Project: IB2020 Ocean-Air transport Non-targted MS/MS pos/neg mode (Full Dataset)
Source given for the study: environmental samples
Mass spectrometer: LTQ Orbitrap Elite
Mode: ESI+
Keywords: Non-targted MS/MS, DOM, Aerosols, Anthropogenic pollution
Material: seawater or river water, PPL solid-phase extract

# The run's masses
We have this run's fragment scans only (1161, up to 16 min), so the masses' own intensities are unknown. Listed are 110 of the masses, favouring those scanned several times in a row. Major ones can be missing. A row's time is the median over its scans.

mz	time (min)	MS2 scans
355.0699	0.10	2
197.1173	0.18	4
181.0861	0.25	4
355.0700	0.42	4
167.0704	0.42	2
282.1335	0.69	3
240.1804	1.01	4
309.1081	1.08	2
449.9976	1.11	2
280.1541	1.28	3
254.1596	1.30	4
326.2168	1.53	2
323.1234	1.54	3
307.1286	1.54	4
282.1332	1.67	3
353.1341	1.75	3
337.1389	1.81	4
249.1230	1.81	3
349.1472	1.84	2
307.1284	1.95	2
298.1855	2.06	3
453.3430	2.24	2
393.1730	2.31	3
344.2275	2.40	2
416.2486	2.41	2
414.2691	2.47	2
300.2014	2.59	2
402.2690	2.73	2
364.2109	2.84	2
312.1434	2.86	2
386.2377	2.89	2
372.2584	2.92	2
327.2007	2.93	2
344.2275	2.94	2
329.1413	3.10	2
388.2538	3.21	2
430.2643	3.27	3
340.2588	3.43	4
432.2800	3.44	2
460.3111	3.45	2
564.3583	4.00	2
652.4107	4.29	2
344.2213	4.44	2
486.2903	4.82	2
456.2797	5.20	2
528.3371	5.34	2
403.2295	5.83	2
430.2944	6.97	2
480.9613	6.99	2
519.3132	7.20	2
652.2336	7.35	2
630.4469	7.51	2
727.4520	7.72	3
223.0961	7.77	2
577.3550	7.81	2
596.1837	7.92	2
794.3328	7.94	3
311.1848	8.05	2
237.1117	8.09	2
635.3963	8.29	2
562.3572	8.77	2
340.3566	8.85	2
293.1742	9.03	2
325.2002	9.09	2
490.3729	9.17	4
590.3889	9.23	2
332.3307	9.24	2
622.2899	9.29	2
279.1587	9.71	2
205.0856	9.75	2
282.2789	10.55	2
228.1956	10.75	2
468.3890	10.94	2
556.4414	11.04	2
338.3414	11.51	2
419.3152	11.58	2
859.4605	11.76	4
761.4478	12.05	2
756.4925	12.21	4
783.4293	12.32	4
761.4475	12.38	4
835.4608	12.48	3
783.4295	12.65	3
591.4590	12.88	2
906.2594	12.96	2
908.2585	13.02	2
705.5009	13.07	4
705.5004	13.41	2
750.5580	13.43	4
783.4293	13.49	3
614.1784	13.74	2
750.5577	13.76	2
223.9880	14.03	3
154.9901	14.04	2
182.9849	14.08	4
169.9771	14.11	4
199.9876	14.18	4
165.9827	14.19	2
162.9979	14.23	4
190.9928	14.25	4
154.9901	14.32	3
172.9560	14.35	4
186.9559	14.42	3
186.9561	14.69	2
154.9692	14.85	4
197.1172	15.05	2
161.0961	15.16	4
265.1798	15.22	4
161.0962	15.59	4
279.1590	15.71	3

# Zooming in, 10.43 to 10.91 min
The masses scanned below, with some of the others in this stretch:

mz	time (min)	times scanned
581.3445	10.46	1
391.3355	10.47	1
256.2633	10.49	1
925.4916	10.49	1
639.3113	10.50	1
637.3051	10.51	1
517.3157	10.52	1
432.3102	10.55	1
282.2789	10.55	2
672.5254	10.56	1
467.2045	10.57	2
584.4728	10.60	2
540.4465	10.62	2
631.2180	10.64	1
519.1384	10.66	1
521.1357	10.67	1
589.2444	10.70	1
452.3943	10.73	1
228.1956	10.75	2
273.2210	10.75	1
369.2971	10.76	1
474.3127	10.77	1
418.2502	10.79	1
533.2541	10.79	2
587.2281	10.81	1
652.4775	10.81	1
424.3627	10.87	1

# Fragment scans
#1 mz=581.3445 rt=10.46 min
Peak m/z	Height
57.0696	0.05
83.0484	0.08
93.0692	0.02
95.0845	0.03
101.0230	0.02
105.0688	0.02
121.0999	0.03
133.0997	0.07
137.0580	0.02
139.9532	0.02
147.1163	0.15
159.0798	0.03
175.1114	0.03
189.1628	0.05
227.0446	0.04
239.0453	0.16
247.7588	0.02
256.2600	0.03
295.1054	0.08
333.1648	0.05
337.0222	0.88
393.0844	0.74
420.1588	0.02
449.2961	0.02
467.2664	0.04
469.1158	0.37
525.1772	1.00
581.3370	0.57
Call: By mass alone: 147.1163 C11H15+, 83.0484 C5H7O+. No formula scored well. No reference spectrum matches.

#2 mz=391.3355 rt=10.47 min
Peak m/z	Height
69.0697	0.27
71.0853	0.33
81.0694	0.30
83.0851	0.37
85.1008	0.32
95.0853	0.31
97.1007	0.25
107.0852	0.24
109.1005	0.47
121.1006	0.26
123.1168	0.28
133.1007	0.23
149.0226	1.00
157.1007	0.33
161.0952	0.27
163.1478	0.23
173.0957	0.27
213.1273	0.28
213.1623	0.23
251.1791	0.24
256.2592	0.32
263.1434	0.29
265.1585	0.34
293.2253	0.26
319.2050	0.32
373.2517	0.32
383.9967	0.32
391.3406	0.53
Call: Ion formula probably C29H43+. This scan alone may not settle the call.

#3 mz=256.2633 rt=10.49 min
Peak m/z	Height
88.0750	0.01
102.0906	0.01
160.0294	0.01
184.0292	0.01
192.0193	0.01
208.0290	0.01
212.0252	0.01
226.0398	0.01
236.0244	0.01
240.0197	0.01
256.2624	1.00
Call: Ion formula probably C16H34NO+. This scan alone may not settle the call.

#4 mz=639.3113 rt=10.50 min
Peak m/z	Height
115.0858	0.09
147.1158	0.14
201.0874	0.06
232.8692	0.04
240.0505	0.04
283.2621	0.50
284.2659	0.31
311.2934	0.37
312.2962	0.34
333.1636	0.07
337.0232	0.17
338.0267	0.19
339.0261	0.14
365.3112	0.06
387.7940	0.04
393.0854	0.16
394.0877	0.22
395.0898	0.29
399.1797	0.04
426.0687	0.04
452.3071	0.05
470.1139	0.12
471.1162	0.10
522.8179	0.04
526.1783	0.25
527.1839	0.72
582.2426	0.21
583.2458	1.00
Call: Losses from the precursor: C4H8 to 583.2458. Ion formula probably C33H51O8P2+. What was isolated is the M+2 isotope of that ion.

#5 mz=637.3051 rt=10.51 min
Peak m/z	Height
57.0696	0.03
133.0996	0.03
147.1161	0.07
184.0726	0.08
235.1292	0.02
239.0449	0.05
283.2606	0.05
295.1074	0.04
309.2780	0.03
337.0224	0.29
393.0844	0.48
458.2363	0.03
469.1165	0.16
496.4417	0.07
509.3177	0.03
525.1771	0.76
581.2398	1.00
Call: Losses from the precursor: C4H8 to 581.2398. Fragment formulas: 581.2398 C29H43O8P2+, 525.1771 C25H35O8P2+, 469.1165 C21H27O8P2+, 393.0844 C15H23O8P2+, 337.0224 C11H15O8P2+, 147.1161 C11H15+. Tentatively CC(C)(C)c1ccc(OP2(=O)OCC3(CO2)COP(=O)(Oc2ccc(C(C)(C)C)cc2C(C)(C)C)OC3)c(C(C)(C)C)c1 (C33H50O8P2, [M+H]+).
Structure candidates for C33H50O8P2 [M+H]+, most likely first: CC(C)(C)c1ccc(OP2(=O)OCC3(CO2)COP(=O)(Oc2ccc(C(C)(C)C)cc2C(C)(C)C)OC3)c(C(C)(C)C)c1: 0.64; not listed: 0.36

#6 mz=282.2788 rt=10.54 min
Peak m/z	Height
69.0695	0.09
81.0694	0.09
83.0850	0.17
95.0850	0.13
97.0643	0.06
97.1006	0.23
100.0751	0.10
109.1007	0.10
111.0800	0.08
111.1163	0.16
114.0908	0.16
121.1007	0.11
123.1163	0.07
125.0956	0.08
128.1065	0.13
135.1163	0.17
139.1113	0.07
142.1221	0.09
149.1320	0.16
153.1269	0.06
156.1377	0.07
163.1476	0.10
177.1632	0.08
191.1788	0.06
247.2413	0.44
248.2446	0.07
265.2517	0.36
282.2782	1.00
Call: Losses from the precursor: NH3 to 265.2517, H2O + NH3 to 247.2413. Tentatively the lipid FA 18:1 amide (C18H35NO, [M+H]+).

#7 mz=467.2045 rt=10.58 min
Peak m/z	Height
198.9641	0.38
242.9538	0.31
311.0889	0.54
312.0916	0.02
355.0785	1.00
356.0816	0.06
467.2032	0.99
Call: Formula candidates: C19H35N2O9S+, score 0.24. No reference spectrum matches.

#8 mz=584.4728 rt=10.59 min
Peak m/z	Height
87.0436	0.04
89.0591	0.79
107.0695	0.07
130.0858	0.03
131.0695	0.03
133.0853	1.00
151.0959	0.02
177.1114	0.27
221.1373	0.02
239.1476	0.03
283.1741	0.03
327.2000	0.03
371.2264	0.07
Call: Peaks explained: 371.2264 C16H35O9+, 177.1114 C8H17O4+, 133.0853 C6H13O3+, 107.0695 C4H11O3+, 89.0591 C4H9O2+. [M+NH4]+ of C30H62O9; a weak lead is CCCCCCCCCCCCCCOCCOCCOCCOCCOCCOCCOCCOCCO or something close to it.

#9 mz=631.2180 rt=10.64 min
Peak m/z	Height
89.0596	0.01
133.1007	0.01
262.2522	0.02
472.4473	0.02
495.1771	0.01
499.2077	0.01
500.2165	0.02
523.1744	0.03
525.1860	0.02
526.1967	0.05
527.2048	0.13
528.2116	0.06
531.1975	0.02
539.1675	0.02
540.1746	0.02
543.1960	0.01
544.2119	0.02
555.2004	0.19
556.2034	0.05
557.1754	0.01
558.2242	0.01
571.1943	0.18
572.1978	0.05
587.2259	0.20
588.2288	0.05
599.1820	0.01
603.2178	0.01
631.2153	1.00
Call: Losses from the precursor: CO2 to 587.2259, C2H4O2 to 571.1943. Peaks explained: 587.2259 C35H31N4O5+, 555.2004 C34H27N4O4+. Likely formula C36H30N4O7 ([M+H]+, ion C36H31N4O7+).
Structure candidates for C36H30N4O7 [M+H]+, most likely first: C=CC1=C(C(=O)OC)c2cc3[nH]c(cc4nc(c5c6[nH]c(cc1n2)c(C)c6C(=O)C5C(=O)OC)C(C=CC(=O)O)=C4C)c(C)c3C=C: 0.22; not listed: 0.78

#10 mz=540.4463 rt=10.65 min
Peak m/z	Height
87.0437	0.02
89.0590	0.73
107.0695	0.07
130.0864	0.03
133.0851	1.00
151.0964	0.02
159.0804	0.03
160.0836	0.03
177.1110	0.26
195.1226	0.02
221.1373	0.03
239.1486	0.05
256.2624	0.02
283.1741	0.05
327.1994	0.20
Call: Assigned product ions: 327.1994 C14H31O8+, 107.0695 C4H11O3+. [M+NH4]+ of C28H58O8; a weak lead is CCCCCCCCCCCCCCOCCOCCOCCOCCOCCOCCOCCO or something close to it.

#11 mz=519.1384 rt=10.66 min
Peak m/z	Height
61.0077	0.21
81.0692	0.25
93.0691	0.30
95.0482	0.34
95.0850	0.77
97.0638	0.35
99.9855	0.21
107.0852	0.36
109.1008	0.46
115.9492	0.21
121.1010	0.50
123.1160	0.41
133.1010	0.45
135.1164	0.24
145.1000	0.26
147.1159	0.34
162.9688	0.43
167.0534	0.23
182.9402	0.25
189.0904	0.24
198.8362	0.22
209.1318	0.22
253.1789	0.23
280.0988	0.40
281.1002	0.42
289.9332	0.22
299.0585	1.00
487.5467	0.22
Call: Likely siloxane background ion. This scan alone may not settle the call.

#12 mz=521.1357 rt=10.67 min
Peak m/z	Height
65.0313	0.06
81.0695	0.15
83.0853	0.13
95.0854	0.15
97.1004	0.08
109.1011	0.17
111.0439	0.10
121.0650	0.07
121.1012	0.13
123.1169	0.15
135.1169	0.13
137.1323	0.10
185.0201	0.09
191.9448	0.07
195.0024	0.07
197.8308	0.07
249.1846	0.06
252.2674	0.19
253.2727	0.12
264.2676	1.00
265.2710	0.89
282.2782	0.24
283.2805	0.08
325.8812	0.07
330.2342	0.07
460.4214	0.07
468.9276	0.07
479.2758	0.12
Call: By mass alone: 137.1323 C10H17+, 109.1011 C8H13+, 95.0854 C7H11+, 83.0853 C6H11+, 81.0695 C6H9+. No formula scored well. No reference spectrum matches.

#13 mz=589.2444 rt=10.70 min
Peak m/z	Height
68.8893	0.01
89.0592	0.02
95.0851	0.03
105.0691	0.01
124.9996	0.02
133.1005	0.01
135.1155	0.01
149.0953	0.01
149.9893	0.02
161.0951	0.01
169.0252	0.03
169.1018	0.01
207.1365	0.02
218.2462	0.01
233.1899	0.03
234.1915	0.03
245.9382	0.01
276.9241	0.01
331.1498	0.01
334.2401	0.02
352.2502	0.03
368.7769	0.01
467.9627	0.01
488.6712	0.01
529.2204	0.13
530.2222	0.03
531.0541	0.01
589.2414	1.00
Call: Losses from the precursor: C2H4O2 to 529.2204. By mass alone: 149.0953 C10H13O+, 133.1005 C10H13+, 105.0691 C8H9+, 95.0851 C7H11+, 89.0592 C4H9O2+. Commonly read as 89.0592 (polyethylene glycol unit), though other structures fit. No formula scored well. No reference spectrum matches.

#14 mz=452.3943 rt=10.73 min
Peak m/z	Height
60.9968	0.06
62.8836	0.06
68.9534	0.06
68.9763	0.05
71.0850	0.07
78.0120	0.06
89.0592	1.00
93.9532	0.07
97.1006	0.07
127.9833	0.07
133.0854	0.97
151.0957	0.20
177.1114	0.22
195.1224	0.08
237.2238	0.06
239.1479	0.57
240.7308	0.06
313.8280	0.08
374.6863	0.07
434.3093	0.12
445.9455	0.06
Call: Likely CCCCCCCCCCCCCCOCCOCCOCCOCCOCCO or a close isomer (C24H50O6, [M+NH4]+). Likely class: Organooxygen compounds.

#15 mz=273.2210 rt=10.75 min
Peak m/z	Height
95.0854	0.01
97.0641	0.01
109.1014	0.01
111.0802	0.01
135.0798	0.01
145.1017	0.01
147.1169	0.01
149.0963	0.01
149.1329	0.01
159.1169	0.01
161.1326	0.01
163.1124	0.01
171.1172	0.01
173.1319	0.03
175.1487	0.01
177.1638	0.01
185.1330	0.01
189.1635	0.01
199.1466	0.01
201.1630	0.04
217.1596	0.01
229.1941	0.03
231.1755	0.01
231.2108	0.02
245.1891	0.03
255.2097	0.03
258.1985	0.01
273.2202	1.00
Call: Assigned ions: 255.2097 C19H27+, 245.1891 C17H25O+, 229.1941 C17H25+, 201.1630 C15H21+, 173.1319 C13H17+, 97.0641 C6H9O+. The ion is C19H29O+.

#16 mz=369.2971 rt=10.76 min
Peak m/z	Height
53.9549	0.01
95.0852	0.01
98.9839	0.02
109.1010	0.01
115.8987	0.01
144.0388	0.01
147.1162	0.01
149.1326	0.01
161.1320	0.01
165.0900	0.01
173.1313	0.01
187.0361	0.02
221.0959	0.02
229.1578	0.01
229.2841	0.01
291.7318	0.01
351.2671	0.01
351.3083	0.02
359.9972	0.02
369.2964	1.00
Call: The ion is C20H42NaO4+. This ion alone may not settle the call.

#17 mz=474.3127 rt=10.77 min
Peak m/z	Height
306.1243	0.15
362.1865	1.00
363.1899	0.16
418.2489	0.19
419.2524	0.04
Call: Losses from the precursor: C4H8 to 418.2489. Fragments: 418.2489 C24H37NO3P+, 362.1865 C20H29NO3P+. Ion formula probably C28H45NO3P+.
Structure candidates for C28H44NO3P [M+H]+, most likely first: CC(C)(C)c1ccc(OP(N)(=O)Oc2ccc(C(C)(C)C)cc2C(C)(C)C)c(C(C)(C)C)c1 (in silico): 0.13; not listed: 0.87

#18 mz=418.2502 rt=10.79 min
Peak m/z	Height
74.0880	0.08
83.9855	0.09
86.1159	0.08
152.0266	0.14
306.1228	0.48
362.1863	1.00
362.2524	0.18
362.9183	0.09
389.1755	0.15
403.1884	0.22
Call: Losses from the precursor: C4H8 to 362.1863. Formula candidates: C24H37NO3P+, score 0.09. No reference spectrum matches.

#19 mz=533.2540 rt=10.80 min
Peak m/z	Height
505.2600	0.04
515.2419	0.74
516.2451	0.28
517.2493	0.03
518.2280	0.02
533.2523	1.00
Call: Losses from the precursor: H2O to 515.2419. Ion formula probably C33H33N4O3+.

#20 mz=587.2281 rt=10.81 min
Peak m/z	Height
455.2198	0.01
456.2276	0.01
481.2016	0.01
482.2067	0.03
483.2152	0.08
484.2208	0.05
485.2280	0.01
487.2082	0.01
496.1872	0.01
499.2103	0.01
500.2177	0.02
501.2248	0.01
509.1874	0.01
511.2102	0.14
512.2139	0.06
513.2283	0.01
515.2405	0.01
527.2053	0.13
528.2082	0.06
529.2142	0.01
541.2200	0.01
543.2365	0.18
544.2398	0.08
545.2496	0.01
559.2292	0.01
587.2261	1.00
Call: Losses from the precursor: CO2 to 543.2365, C2H4O2 to 527.2053. Ion formula probably C35H31N4O5+. This scan alone may not settle the call.
Structure candidates for C35H30N4O5 [M+H]+, most likely first: C=CC1=C(C)c2cc3[nH]c(c(C=CC(=O)O)c3C)c3c4nc(cc5[nH]c(cc1n2)c(C)c5C=C)C(C)=C4C(=O)C3C(=O)OC: 0.27; not listed: 0.73

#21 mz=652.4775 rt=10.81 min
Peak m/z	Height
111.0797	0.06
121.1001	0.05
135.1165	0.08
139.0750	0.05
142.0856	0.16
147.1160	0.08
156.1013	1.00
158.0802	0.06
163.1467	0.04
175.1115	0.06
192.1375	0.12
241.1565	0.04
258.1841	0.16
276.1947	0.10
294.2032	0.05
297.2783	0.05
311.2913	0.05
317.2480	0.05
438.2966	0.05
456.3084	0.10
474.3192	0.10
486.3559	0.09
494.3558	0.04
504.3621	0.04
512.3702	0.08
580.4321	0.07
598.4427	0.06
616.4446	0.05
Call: Peaks explained: 276.1947 C17H26NO2+, 258.1841 C17H24NO+, 192.1375 C12H18NO+, 156.1013 C8H14NO2+, 142.0856 C7H12NO2+, 135.1165 C10H15+. Ion formula probably C37H66NO8+.

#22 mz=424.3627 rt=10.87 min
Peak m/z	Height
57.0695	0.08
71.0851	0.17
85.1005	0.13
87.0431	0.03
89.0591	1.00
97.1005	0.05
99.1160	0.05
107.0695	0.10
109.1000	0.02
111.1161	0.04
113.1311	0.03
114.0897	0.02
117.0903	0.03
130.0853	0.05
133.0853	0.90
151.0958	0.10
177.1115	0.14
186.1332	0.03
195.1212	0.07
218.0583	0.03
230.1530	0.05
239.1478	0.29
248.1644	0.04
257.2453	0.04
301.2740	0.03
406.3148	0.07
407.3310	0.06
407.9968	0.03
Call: Likely Laureth-5, CCCCCCCCCCCCOCCOCCOCCOCCOCCO or a close isomer (C22H46O6, [M+NH4]+).

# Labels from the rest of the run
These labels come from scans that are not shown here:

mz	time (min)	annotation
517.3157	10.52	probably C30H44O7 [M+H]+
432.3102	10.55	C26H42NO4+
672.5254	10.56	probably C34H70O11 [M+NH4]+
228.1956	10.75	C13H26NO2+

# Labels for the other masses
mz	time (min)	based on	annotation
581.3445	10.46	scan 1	no label
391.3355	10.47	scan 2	tentatively C29H43+
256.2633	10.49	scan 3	tentatively C16H34NO+
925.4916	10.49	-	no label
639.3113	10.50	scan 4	perhaps an isotope peak of C33H51O8P2+
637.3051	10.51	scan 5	tentatively CC(C)(C)c1ccc(OP2(=O)OCC3(CO2)COP(=O)(Oc2ccc(C(C)(C)C)cc2C(C)(C)C)OC3)c(C(C)(C)C)c1, C33H50O8P2 [M+H]+, usually a lab contaminant
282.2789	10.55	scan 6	tentatively FA 18:1 amide, C18H35NO [M+H]+, usually a lab contaminant
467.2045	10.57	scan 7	no label
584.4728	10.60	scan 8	tentatively CCCCCCCCCCCCCCOCCOCCOCCOCCOCCOCCOCCOCCO or an isomer, C30H62O9 [M+NH4]+, usually a lab contaminant
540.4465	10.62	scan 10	tentatively CCCCCCCCCCCCCCOCCOCCOCCOCCOCCOCCOCCO or an isomer, C28H58O8 [M+NH4]+, usually a lab contaminant
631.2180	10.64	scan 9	probably C36H30N4O7 [M+H]+
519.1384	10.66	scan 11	probably a siloxane background ion
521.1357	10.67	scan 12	no label
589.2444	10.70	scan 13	no label
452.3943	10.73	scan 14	likely CCCCCCCCCCCCCCOCCOCCOCCOCCOCCO or an isomer, C24H50O6 [M+NH4]+, usually a lab contaminant
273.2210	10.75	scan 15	C19H29O+
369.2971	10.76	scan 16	probably C20H42NaO4+
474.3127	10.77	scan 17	tentatively C28H45NO3P+
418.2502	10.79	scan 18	no label
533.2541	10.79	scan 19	tentatively C33H33N4O3+
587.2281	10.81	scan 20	tentatively C35H31N4O5+
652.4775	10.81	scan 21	tentatively C37H66NO8+
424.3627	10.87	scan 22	likely Laureth-5 or an isomer, C22H46O6 [M+NH4]+, usually a lab contaminant